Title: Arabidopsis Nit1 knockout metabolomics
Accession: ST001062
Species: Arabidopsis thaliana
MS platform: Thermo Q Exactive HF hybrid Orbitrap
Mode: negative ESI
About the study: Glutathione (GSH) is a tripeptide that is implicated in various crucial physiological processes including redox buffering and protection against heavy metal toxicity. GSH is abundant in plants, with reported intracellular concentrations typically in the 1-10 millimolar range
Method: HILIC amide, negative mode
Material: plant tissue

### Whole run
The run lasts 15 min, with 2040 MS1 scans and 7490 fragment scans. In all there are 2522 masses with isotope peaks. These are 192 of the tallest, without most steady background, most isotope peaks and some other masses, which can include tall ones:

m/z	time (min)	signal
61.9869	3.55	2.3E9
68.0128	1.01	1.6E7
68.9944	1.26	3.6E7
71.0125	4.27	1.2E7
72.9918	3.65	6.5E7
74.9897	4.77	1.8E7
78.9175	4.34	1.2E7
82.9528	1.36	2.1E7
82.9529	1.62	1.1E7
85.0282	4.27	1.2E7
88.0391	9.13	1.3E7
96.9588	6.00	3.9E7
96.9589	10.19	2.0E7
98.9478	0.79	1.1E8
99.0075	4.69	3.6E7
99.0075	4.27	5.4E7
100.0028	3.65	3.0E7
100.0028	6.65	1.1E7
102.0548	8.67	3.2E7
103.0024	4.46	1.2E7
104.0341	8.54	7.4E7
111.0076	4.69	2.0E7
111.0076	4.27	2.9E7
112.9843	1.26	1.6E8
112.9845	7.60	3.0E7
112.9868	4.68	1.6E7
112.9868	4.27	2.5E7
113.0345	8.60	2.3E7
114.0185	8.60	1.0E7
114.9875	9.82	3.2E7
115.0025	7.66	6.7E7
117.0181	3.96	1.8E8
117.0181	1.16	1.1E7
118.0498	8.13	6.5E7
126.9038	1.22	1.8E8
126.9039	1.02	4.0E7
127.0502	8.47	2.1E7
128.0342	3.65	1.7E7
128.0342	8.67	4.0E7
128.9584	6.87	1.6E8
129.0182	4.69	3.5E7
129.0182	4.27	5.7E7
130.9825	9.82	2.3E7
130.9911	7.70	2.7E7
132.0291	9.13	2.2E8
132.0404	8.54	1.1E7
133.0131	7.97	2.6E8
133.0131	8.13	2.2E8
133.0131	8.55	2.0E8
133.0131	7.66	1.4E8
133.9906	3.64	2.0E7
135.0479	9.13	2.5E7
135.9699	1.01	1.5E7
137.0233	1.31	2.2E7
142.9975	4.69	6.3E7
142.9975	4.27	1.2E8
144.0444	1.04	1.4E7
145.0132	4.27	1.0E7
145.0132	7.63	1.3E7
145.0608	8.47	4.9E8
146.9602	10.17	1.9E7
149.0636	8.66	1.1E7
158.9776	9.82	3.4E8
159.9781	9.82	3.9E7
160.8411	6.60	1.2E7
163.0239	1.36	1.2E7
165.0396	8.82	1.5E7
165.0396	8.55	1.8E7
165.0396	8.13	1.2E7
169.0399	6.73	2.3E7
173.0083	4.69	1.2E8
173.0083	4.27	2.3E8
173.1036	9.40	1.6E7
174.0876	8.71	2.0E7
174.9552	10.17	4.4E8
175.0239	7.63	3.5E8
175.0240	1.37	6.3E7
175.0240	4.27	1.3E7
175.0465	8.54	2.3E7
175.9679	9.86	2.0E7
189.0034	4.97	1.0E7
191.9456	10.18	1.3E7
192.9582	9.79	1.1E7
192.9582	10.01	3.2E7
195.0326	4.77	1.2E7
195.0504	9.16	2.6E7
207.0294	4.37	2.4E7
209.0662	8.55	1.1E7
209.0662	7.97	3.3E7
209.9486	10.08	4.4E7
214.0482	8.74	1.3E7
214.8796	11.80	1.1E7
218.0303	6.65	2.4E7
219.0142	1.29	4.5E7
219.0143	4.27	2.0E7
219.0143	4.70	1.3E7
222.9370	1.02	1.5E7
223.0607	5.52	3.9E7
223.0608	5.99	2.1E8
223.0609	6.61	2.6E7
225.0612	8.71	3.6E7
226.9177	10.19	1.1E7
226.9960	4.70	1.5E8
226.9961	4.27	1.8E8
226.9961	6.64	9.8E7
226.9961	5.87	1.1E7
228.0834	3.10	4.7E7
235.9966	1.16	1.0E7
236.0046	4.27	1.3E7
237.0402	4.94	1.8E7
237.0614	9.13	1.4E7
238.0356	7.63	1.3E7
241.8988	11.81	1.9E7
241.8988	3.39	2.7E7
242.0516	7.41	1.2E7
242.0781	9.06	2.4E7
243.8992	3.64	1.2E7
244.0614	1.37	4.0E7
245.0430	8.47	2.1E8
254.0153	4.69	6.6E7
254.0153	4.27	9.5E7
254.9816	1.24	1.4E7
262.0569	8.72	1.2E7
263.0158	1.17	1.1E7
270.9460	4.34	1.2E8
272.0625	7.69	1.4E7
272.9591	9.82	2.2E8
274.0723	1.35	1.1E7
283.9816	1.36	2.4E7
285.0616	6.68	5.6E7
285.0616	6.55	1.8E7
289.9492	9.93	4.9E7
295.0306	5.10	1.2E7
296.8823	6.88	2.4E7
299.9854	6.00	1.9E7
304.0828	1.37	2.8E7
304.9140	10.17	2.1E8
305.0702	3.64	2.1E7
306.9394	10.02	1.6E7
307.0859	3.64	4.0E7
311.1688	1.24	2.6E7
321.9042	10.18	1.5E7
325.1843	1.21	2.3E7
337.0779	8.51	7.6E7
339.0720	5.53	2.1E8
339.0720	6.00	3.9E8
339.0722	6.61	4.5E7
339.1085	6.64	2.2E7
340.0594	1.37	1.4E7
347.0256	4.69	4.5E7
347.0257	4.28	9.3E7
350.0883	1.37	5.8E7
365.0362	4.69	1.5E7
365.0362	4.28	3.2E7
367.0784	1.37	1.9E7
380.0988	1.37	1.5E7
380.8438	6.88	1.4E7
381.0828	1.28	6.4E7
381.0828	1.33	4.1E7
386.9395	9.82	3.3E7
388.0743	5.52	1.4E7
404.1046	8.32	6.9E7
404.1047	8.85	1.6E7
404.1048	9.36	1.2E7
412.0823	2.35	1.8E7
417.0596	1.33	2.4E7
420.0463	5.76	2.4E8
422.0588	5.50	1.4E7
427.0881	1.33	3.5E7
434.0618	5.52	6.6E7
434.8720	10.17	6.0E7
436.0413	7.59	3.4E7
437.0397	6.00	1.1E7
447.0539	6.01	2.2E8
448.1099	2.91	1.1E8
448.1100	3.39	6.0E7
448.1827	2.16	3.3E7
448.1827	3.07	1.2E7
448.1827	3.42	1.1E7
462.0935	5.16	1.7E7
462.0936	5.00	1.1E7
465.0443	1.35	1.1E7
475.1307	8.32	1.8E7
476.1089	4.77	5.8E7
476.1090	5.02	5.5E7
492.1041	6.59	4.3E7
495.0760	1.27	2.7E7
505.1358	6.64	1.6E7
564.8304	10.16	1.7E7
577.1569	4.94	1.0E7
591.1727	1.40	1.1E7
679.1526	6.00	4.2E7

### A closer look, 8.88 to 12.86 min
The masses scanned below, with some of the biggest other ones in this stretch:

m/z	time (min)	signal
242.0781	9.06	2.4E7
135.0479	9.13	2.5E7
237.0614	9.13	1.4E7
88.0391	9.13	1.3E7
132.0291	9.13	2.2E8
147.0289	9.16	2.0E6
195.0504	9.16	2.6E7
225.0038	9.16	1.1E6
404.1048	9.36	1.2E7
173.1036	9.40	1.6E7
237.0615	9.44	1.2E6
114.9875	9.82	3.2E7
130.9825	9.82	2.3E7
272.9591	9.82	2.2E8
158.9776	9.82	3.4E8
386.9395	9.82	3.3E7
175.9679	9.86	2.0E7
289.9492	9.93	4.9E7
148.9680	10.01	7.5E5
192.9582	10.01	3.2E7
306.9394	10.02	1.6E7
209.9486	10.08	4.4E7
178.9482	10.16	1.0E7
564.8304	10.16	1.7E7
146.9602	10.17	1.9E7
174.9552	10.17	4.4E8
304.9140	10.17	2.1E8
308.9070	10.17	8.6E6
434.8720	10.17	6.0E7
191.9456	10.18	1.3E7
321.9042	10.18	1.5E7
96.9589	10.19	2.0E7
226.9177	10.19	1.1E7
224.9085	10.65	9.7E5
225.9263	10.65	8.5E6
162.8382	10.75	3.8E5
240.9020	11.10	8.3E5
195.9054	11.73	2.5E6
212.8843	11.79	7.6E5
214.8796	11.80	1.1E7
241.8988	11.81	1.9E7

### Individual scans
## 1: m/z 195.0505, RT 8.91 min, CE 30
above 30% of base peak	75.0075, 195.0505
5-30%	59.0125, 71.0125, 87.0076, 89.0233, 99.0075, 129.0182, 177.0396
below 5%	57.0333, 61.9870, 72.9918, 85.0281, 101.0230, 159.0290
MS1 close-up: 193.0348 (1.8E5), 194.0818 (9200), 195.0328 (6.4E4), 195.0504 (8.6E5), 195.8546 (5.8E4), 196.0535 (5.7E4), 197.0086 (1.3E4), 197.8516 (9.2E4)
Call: Assigned product ions: 177.0396 C6H9O6-, 129.0182 C5H5O4-, 87.0076 C3H3O3-, 75.0075 C2H3O3-, 71.0125 C3H3O2-, 59.0125 C2H3O2-. [M-H]- of C6H12O7. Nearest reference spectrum Gluconic acid, O=C(O)C(O)C(O)C(O)C(O)CO; the fit is partial, so an isomer is as likely. A positional isomer or stereoisomer could give the same spectrum.

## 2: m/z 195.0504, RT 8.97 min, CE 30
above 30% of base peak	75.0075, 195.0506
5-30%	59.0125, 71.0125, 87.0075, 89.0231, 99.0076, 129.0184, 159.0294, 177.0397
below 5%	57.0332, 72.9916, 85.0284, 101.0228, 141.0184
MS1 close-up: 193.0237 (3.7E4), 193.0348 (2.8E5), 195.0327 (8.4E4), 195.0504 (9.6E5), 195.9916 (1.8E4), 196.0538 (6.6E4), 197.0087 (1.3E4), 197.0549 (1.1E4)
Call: Assigned product ions: 129.0184 C5H5O4-, 75.0075 C2H3O3-. Formula C6H12O7, ion [M-H]-. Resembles Gluconic acid (OC(C(=O)O)C(O)C(O)C(O)CO) but not peak for peak; possibly an isomer.

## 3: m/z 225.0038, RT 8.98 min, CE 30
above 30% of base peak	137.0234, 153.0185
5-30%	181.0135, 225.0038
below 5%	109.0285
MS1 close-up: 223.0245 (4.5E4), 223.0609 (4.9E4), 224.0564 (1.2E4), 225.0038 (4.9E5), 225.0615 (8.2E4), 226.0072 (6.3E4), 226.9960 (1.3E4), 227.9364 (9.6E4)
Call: Assigned product ions: 181.0135 C8H5O5-, 153.0185 C7H5O4-, 137.0234 C7H5O3-. Likely formula C9H6O7 ([M-H]-, ion C9H5O7-). Estimated probability 0.99.
Chance of each structure for C9H6O7 [M-H]-: O=C(O)c1cc(O)c(O)c(=O)cc1C(=O)O (in silico), p=9%; 2,4-dihydroxy-5-oxalobenzoic acid, O=C(O)C(=O)c1cc(C(=O)O)c(O)cc1O, p=5%; 5-hydroxybenzene-1,2,3-tricarboxylic acid, O=C(O)c1cc(O)cc(C(=O)O)c1C(=O)O, p=3%; other, p=83%

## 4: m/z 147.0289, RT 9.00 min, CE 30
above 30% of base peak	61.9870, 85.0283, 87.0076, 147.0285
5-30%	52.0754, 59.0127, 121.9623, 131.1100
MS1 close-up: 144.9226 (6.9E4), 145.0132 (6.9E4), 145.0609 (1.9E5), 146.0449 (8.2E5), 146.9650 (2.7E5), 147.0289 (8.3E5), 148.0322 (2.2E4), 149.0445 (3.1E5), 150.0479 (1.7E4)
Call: Fragment formulas: 87.0076 C3H3O3-, 85.0283 C4H5O2-, 59.0127 C2H3O2-. Ion formula C5H7O5-; adduct and structure open. Estimated probability 0.92.

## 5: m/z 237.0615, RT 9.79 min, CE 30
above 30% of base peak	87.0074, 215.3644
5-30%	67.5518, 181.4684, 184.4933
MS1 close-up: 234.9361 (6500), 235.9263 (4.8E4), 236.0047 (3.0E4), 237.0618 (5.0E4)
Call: Ion formula probably C8H13O8-. This scan alone may not settle the call. Much of the strong signal is not assigned to this ion.

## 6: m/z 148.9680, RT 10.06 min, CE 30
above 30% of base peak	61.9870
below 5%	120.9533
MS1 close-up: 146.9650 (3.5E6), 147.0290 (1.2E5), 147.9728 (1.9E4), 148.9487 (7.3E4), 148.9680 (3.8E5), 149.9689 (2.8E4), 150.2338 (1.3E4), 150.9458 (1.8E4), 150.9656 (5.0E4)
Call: Reads as inorganic or metal-containing ion. Estimated probability 0.65.

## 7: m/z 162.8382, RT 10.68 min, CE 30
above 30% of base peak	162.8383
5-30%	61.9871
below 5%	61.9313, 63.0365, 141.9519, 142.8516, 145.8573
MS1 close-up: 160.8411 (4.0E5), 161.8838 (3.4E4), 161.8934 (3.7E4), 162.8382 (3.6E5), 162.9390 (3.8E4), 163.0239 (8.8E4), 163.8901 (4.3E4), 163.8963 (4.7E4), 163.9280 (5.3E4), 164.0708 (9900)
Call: Reads as inorganic or metal-containing ion. Estimated probability 0.65.

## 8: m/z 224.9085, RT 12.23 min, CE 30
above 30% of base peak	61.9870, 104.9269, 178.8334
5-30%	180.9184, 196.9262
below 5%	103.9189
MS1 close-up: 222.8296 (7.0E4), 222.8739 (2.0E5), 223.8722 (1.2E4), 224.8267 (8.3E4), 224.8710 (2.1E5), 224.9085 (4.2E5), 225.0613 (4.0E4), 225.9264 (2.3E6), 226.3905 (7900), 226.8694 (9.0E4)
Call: Reads as inorganic or metal-containing ion. Estimated probability 0.80.

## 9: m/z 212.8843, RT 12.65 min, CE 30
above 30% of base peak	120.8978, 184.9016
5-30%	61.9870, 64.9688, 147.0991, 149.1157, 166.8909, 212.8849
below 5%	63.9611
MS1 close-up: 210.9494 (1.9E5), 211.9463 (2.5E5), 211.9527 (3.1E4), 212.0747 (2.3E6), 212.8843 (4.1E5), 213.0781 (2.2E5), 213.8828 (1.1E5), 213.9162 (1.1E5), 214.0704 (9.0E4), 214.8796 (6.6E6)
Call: Reads as inorganic or metal-containing ion. Estimated probability 0.80.

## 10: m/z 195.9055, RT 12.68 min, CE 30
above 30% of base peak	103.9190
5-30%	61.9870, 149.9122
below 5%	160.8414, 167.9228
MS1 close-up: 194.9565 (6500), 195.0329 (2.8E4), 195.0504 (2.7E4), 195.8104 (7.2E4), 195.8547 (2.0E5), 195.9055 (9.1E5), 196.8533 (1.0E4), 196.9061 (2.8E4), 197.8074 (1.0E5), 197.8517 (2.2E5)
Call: Reads as inorganic or metal-containing ion. Estimated probability 0.80.

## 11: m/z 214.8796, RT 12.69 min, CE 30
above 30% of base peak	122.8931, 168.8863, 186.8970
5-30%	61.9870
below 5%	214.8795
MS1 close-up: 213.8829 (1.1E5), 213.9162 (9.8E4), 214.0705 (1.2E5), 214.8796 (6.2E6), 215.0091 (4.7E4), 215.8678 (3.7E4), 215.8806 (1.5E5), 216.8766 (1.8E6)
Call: Reads as inorganic or metal-containing ion. Estimated probability 0.80.

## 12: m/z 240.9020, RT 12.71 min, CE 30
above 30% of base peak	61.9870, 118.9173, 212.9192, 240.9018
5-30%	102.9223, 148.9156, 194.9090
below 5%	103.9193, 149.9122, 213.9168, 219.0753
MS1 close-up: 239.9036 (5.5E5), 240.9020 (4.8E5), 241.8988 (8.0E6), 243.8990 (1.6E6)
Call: Reads as inorganic or metal-containing ion. Estimated probability 0.80.

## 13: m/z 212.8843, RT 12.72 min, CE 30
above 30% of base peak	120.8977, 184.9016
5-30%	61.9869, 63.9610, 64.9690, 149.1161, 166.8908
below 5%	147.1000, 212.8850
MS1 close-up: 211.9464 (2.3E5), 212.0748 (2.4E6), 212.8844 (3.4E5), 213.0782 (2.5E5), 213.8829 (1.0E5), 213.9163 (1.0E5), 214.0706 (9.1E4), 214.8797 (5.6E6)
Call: Reads as inorganic or metal-containing ion. Estimated probability 0.80.

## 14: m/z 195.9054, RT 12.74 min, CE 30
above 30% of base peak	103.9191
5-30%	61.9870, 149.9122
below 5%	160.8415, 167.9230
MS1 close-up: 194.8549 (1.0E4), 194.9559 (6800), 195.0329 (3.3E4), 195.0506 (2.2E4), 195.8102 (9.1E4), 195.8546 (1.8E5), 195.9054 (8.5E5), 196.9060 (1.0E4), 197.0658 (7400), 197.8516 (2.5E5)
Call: Reads as inorganic or metal-containing ion. Estimated probability 0.80.

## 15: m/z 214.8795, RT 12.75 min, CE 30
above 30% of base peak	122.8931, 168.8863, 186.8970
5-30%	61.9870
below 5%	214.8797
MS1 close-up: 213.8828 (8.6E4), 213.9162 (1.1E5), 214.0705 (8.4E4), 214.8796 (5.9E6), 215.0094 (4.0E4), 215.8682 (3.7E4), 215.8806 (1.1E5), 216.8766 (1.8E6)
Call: Reads as inorganic or metal-containing ion. Estimated probability 0.80.

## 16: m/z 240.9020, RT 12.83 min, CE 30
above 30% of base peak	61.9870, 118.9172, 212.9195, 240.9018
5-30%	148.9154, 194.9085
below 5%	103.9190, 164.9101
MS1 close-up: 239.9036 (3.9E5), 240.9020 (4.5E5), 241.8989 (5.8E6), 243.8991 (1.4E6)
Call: Reads as inorganic or metal-containing ion. Estimated probability 0.80.

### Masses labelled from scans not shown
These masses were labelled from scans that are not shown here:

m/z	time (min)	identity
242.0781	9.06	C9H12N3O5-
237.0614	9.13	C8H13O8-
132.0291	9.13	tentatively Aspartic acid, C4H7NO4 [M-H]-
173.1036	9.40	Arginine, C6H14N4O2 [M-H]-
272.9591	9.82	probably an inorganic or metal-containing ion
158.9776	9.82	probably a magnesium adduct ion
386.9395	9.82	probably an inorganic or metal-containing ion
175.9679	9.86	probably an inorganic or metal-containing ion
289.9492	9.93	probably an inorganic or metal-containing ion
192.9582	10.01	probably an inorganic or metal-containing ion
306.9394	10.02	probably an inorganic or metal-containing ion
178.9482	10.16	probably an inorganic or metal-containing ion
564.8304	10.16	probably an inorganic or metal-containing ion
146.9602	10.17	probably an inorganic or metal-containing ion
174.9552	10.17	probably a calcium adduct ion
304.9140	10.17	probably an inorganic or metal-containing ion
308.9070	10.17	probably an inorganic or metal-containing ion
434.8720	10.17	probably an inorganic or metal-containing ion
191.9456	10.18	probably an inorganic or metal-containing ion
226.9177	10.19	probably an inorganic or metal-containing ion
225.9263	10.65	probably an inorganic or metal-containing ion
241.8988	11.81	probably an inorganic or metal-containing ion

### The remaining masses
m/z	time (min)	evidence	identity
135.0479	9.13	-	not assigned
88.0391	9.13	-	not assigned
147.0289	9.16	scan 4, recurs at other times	C5H7O5- (perhaps background, or a peak's tail)
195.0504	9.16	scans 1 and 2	tentatively Gluconic acid or an isomer, C6H12O7 [M-H]-
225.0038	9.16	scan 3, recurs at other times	probably C9H6O7 [M-H]- (perhaps background, or a peak's tail)
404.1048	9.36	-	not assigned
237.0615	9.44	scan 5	tentatively C8H13O8- (the spectrum may be mixed)
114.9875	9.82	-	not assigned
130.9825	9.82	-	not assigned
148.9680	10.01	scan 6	probably an inorganic or metal-containing ion
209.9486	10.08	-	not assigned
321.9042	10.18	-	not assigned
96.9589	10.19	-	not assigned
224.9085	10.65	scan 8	probably an inorganic or metal-containing ion
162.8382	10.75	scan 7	probably an inorganic or metal-containing ion
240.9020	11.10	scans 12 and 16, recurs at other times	probably an inorganic or metal-containing ion (perhaps background, or a peak's tail)
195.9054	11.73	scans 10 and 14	probably an inorganic or metal-containing ion
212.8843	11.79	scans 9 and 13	probably an inorganic or metal-containing ion
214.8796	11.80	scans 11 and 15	probably an inorganic or metal-containing ion